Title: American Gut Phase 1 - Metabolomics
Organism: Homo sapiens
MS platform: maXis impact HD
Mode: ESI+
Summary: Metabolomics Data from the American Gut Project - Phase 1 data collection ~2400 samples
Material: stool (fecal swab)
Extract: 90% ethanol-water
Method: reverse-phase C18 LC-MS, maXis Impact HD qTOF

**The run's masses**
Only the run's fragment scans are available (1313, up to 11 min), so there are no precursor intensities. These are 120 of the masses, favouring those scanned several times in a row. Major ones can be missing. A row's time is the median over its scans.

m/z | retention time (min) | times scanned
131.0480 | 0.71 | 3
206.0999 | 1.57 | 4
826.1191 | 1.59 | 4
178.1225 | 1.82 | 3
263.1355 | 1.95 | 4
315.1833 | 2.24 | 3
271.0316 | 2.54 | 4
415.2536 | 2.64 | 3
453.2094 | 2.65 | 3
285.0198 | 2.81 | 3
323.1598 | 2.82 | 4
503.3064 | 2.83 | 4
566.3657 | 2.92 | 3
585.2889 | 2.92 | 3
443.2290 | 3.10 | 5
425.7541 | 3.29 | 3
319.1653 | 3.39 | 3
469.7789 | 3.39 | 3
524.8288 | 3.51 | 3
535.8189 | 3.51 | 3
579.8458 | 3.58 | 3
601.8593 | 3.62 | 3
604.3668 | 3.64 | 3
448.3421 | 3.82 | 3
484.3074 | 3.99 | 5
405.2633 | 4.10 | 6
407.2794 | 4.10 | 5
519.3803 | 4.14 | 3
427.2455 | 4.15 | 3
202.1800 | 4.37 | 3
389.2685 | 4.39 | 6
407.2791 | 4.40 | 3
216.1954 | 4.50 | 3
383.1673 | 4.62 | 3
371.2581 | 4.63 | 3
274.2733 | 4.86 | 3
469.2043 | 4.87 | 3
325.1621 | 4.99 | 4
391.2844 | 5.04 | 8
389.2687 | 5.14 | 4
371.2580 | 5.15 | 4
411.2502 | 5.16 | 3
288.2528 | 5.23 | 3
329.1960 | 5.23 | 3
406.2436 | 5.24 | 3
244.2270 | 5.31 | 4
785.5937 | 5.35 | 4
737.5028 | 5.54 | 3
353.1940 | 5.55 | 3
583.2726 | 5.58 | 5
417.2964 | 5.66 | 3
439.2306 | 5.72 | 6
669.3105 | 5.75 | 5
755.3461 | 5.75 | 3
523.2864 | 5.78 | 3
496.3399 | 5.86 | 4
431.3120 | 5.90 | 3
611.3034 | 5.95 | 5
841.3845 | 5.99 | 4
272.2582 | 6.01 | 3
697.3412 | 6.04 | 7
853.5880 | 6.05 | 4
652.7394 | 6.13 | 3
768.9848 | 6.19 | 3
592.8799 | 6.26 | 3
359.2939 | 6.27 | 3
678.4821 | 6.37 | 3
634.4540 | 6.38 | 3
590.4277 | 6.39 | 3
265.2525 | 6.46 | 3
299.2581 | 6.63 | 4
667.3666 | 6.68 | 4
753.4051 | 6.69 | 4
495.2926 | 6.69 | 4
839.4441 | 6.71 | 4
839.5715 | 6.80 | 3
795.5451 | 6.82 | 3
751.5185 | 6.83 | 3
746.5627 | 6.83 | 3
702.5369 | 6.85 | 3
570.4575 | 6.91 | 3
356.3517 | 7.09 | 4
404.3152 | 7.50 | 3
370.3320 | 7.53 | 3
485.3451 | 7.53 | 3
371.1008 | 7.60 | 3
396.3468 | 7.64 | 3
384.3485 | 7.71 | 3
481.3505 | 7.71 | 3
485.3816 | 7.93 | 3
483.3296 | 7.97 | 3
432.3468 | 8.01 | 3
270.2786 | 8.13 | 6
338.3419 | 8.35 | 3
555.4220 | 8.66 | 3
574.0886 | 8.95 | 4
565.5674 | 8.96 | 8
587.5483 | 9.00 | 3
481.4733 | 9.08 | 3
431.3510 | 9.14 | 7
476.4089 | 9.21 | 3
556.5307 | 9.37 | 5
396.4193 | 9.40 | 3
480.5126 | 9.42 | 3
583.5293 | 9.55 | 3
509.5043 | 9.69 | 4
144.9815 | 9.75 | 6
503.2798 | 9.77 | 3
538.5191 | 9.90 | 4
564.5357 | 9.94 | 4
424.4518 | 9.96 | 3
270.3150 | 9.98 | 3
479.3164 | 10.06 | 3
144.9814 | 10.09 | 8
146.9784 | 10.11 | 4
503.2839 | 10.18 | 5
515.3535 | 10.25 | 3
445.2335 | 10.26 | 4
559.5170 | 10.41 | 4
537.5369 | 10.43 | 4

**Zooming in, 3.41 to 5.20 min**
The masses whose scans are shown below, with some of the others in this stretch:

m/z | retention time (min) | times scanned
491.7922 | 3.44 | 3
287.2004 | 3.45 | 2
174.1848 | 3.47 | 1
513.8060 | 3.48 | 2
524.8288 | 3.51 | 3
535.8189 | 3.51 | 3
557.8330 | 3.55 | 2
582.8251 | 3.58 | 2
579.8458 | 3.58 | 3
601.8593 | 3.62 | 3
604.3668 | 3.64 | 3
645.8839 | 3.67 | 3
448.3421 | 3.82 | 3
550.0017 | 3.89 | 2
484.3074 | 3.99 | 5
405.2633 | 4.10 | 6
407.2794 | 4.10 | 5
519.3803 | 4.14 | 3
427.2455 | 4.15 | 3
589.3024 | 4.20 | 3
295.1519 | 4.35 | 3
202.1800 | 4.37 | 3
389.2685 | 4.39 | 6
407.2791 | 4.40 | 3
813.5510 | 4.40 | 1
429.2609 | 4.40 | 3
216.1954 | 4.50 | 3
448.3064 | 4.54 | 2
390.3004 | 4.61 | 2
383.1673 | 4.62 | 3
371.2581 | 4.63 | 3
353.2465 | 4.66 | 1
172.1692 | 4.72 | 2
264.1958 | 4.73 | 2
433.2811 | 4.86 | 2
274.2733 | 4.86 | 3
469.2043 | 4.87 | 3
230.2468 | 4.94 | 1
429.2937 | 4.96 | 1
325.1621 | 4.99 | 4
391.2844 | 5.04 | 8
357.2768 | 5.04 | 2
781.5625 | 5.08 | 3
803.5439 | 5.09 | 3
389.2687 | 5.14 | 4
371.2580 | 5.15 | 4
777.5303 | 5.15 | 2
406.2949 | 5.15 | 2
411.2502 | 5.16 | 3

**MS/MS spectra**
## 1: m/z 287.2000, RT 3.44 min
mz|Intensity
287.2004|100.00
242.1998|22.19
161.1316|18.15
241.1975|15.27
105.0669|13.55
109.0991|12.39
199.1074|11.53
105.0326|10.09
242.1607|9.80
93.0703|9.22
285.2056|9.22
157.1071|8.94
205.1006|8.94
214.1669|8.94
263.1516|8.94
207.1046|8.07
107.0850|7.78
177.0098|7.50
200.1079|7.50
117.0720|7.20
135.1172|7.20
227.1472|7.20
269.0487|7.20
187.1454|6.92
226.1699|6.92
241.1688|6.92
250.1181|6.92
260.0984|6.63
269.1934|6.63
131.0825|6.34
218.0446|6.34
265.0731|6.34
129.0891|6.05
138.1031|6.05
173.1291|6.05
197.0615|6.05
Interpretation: Best ion formula, uncertain: C19H27O2+.

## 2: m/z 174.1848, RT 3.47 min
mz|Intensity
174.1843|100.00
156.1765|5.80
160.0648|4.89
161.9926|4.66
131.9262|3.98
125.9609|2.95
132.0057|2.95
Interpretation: Best ion formula, uncertain: C10H24NO+. A better scan would help confirm this.

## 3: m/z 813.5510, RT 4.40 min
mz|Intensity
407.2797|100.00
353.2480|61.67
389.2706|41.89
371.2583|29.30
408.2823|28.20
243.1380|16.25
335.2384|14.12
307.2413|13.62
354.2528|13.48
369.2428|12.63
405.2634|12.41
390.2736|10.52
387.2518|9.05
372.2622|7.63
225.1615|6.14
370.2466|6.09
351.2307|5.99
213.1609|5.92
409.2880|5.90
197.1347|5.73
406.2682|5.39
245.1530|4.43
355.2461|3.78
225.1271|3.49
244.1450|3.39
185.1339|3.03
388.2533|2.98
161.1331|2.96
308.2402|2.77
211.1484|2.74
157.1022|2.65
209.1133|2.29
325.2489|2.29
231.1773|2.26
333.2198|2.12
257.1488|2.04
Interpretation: Composition C48H77O10+; not identified further. A better scan would help confirm this.

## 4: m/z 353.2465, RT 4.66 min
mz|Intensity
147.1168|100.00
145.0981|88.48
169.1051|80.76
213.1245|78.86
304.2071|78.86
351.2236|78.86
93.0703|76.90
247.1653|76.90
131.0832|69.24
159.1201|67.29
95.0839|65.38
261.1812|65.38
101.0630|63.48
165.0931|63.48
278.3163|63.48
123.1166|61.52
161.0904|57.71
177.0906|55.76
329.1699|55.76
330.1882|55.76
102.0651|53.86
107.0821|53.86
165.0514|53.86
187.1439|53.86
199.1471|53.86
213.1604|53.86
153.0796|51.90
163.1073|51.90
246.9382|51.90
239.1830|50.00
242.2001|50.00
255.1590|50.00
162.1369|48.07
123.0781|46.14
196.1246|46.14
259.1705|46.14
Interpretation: Best ion formula, uncertain: C24H33O2+. A better scan would help confirm this. Much of the strong signal is not assigned to this ion.

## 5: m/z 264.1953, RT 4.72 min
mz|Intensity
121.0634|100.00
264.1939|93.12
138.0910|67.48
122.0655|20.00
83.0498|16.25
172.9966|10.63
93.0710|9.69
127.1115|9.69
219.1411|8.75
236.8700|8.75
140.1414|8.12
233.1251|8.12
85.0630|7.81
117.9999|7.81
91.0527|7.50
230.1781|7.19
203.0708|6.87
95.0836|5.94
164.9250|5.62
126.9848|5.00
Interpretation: [M+H]+ of C16H25NO2, probably N-[2-(4-hydroxyphenyl)ethyl]octanamide, CCCCCCCC(=O)NCCc1ccc(O)cc1. (p = 0.73). Likely class: Phenols. A better scan would help confirm this.
Structure candidates for C16H25NO2 [M+H]+, most likely first:
N-[2-(4-hydroxyphenyl)ethyl]octanamide, CCCCCCCC(=O)NCCc1ccc(O)cc1 (0.73)
something else (0.27)
Fragment ions:
264.1939 C16H26NO2+ precursor
138.0910 C8H12NO+ (C8H14O lost)
127.1115 C8H15O+ (C8H11NO lost)
121.0634 C8H9O+ (C8H17NO lost)

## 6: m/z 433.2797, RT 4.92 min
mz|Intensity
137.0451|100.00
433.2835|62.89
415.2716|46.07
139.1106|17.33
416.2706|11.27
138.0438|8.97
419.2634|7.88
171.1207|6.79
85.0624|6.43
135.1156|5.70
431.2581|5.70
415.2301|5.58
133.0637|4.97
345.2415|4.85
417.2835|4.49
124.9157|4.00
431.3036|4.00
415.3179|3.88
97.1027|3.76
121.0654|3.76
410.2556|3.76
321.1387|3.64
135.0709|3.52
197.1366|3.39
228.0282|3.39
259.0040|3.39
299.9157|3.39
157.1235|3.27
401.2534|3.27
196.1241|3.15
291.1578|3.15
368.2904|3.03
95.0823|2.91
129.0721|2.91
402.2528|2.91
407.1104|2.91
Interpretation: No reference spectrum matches. Formula: undetermined. By mass alone: 137.0451 C5H5N4O+, 135.1156 C10H15+.

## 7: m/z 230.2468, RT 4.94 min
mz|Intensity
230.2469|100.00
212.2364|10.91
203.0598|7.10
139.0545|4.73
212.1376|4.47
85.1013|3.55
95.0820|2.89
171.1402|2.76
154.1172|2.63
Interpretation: Composition C14H32NO+; not identified further. A better scan would help confirm this.

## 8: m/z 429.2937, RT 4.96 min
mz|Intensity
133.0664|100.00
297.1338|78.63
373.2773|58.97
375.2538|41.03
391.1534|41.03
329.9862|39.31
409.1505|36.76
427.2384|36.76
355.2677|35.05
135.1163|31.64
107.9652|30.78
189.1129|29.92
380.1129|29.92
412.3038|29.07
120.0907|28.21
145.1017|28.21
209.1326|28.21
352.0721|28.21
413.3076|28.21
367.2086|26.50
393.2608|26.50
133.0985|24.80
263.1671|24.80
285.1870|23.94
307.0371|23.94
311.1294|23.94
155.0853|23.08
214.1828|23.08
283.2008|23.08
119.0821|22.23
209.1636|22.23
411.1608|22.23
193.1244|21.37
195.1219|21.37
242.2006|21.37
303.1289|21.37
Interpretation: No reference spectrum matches. Formula: undetermined. By mass alone: 155.0853 C12H11+, 135.1163 C10H15+.

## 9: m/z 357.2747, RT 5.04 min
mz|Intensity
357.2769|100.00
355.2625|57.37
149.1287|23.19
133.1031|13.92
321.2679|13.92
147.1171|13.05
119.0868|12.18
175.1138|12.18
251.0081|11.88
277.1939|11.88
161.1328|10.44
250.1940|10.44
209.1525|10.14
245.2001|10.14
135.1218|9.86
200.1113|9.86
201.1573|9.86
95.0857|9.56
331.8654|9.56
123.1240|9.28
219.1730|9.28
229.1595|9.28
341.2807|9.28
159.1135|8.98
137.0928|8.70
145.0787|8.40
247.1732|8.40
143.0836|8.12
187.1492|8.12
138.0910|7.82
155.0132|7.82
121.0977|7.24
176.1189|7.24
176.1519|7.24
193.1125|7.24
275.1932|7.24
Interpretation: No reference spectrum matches. Formula: undetermined. By mass alone: 138.0910 C8H12NO+, 95.0857 C7H11+.

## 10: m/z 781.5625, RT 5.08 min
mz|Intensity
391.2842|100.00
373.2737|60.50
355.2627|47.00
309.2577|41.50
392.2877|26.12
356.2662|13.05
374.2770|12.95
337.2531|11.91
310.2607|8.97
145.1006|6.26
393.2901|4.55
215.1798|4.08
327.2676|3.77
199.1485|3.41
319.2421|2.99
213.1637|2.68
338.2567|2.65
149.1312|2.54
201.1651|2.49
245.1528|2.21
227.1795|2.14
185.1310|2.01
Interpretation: Composition C48H77O8+; not identified further. A better scan would help confirm this.

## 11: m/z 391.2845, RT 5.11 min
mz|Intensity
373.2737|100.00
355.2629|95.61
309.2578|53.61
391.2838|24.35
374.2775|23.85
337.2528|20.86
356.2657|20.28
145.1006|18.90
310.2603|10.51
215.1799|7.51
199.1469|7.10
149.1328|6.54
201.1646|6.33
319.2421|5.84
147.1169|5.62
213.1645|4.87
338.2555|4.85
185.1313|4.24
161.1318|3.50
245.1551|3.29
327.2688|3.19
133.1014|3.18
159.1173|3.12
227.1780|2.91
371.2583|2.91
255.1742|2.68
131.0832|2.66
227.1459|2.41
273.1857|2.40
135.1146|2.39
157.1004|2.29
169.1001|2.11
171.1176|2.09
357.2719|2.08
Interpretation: Composition C24H39O4+; not identified further. A better scan would help confirm this.

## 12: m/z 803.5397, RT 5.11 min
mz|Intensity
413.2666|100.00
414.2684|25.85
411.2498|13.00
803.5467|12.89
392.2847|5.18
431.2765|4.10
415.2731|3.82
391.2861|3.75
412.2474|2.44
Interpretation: Composition C48H76NaO8+; not identified further. A better scan would help confirm this. (p = 0.92).
Fragment ions:
803.5467 C48H76NaO8+ precursor
431.2765 C26H39O5+
413.2666 C26H37O4+

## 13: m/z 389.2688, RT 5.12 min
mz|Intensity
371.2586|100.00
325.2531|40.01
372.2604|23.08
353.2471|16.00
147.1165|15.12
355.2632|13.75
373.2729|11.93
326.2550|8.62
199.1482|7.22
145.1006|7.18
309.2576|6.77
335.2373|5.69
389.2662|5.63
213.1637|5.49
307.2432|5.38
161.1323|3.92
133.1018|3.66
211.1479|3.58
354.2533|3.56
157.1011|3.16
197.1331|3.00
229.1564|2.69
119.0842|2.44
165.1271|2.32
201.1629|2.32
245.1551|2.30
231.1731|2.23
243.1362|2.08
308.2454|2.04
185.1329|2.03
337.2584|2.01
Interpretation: Composition C24H37O4+; not identified further. A better scan would help confirm this.

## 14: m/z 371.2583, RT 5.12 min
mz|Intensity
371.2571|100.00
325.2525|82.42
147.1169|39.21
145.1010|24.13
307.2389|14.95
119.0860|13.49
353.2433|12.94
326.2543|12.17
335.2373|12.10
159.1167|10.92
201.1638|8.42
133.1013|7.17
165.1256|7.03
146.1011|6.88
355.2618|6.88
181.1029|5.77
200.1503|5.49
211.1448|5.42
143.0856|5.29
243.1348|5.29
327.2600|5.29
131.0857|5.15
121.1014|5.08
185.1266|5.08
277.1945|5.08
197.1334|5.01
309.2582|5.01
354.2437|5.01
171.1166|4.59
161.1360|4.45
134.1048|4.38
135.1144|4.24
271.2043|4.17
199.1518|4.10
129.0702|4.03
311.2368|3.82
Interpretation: Composition C24H35O3+; not identified further. A better scan would help confirm this.

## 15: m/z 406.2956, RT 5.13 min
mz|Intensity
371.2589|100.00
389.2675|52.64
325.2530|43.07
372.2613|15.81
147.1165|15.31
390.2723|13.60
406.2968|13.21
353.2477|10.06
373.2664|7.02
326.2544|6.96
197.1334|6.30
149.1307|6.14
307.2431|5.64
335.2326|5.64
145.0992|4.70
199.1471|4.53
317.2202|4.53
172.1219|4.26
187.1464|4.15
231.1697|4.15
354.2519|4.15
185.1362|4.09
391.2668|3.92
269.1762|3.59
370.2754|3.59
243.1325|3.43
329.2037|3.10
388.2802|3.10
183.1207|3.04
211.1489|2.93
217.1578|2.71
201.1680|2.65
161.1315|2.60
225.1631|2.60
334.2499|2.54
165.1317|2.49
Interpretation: Composition C24H40NO4+; not identified further. A better scan would help confirm this.

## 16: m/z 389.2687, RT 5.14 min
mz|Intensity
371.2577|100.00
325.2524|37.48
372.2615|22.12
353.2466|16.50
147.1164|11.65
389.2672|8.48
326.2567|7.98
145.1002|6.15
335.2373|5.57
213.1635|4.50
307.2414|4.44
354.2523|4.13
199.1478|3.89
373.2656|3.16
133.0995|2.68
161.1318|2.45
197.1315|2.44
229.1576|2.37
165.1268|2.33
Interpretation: Composition C24H37O4+; not identified further.

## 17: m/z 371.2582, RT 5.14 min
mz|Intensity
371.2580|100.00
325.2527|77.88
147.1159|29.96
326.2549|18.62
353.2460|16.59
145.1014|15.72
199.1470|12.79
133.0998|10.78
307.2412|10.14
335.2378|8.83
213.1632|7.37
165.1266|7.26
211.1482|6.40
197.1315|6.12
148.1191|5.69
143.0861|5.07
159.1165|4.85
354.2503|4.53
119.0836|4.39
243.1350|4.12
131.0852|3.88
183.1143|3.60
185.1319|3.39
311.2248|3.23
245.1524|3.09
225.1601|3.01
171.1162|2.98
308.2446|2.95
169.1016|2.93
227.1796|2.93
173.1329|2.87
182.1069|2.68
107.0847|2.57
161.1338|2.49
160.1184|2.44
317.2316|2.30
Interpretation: Composition C24H35O3+; not identified further. A better scan would help confirm this.

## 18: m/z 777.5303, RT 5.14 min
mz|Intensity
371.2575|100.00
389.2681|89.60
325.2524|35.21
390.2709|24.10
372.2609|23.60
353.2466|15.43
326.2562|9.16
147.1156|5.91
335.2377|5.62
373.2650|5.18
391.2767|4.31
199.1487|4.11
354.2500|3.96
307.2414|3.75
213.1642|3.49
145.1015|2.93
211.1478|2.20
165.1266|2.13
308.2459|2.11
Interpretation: Best ion formula, uncertain: C48H73O8+. A better scan would help confirm this.

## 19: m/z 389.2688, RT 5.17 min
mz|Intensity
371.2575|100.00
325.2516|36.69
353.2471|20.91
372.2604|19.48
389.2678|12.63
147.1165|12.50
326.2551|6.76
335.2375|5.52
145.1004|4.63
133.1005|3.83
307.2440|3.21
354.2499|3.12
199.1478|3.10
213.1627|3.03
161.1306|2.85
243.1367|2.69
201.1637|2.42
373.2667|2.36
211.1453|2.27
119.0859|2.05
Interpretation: [M+H]+ of C24H36O4; a weak lead is 3,12-Diketocholanic acid, CC(CCC(=O)O)C1CCC2C3CCC4CC(=O)CCC4(C)C3CC(=O)C12C or something close to it. (p = 0.51). Likely class: Steroids and steroid derivatives.
Structure candidates for C24H36O4 [M+H]+, most likely first:
3,12-Diketocholanic acid, CC(CCC(=O)O)C1CCC2C3CCC4CC(=O)CCC4(C)C3CC(=O)C12C (0.32)
7,12-Dioxo-5beta-cholan-24-oic acid, CC(CCC(=O)O)C1CCC2C3C(=O)CC4CCCCC4(C)C3CC(=O)C12C (0.05)
something else (0.63)
Fragment ions:
389.2678 C24H37O4+ precursor
371.2575 C24H35O3+ (H2O lost)
325.2516 C23H33O+ (CH2O2 + H2O lost)
147.1165 C11H15+
145.1004 C11H13+

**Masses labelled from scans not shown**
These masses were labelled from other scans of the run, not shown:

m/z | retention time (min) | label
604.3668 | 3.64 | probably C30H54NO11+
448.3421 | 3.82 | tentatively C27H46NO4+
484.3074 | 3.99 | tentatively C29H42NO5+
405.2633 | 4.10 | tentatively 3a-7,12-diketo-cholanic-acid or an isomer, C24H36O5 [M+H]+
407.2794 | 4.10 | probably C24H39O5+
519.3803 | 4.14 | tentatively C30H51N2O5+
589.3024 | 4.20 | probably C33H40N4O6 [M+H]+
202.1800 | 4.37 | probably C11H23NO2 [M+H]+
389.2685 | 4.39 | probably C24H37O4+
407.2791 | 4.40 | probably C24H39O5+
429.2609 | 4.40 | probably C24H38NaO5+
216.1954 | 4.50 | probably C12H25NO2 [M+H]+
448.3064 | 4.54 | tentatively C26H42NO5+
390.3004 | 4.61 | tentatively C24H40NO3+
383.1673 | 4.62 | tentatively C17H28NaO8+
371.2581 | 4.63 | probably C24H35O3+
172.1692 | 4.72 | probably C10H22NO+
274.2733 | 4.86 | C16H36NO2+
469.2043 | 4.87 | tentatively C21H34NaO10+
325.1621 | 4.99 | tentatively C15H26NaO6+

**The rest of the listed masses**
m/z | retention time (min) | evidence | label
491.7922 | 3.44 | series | probably a PEG-type polymer or detergent, in a series 44.026 Da apart in neutral mass
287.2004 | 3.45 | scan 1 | tentatively C19H27O2+
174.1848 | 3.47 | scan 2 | tentatively C10H24NO+
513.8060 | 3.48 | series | probably a PEG-type polymer or detergent, in a series 44.026 Da apart in neutral mass
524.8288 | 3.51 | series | probably a PEG-type polymer or detergent, in a series 44.026 Da apart in neutral mass
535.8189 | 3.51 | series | probably a PEG-type polymer or detergent, in a series 44.026 Da apart in neutral mass
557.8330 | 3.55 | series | probably a PEG-type polymer or detergent, in a series 44.026 Da apart in neutral mass
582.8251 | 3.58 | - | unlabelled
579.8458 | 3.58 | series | probably a PEG-type polymer or detergent, in a series 44.026 Da apart in neutral mass
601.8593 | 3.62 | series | probably a PEG-type polymer or detergent, in a series 44.026 Da apart in neutral mass
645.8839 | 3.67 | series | probably a PEG-type polymer or detergent, in a series 44.026 Da apart in neutral mass
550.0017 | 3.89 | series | probably a PEG-type polymer or detergent, in a series 44.026 Da apart in neutral mass
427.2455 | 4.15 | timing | probably [M+Na]+ of the molecule that gives 405.2633 (tentatively 3a-7,12-diketo-cholanic-acid or an isomer)
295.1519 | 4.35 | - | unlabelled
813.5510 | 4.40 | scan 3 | probably C48H77O10+
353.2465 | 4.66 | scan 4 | tentatively C24H33O2+ (the spectrum may be mixed)
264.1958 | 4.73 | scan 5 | likely N-[2-(4-hydroxyphenyl)ethyl]octanamide, C16H25NO2 [M+H]+
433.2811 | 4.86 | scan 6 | unlabelled
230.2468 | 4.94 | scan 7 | probably C14H32NO+
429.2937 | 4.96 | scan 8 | unlabelled
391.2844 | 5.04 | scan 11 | probably C24H39O4+
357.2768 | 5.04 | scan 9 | unlabelled
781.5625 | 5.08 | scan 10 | probably C48H77O8+
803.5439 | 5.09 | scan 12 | probably C48H76NaO8+
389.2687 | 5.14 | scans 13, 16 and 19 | tentatively 3,12-Diketocholanic acid or an isomer, C24H36O4 [M+H]+
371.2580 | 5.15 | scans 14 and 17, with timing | probably [M+H-H2O]+ of the molecule that gives 389.2687 (tentatively 3,12-Diketocholanic acid or an isomer)
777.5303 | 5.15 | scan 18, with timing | probably [2M+H]+ of the molecule that gives 389.2687 (tentatively 3,12-Diketocholanic acid or an isomer)
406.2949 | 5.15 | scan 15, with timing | probably [M+NH4]+ of the molecule that gives 389.2687 (tentatively 3,12-Diketocholanic acid or an isomer)
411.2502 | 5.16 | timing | probably [M+Na]+ of the molecule that gives 389.2687 (tentatively 3,12-Diketocholanic acid or an isomer)

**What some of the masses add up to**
- At 4.10 min, 2 masses probably come from one molecule, tentatively 3a-7,12-diketo-cholanic-acid or an isomer (C24H36O5): 405.2633 [M+H]+ and 427.2455 [M+Na]+.
- At 5.14 min, 5 masses probably come from one molecule, tentatively 3,12-Diketocholanic acid or an isomer (C24H36O4): 389.2687 [M+H]+, 411.2502 [M+Na]+, 406.2949 [M+NH4]+, 371.2580 [M+H-H2O]+ and 777.5303 [2M+H]+.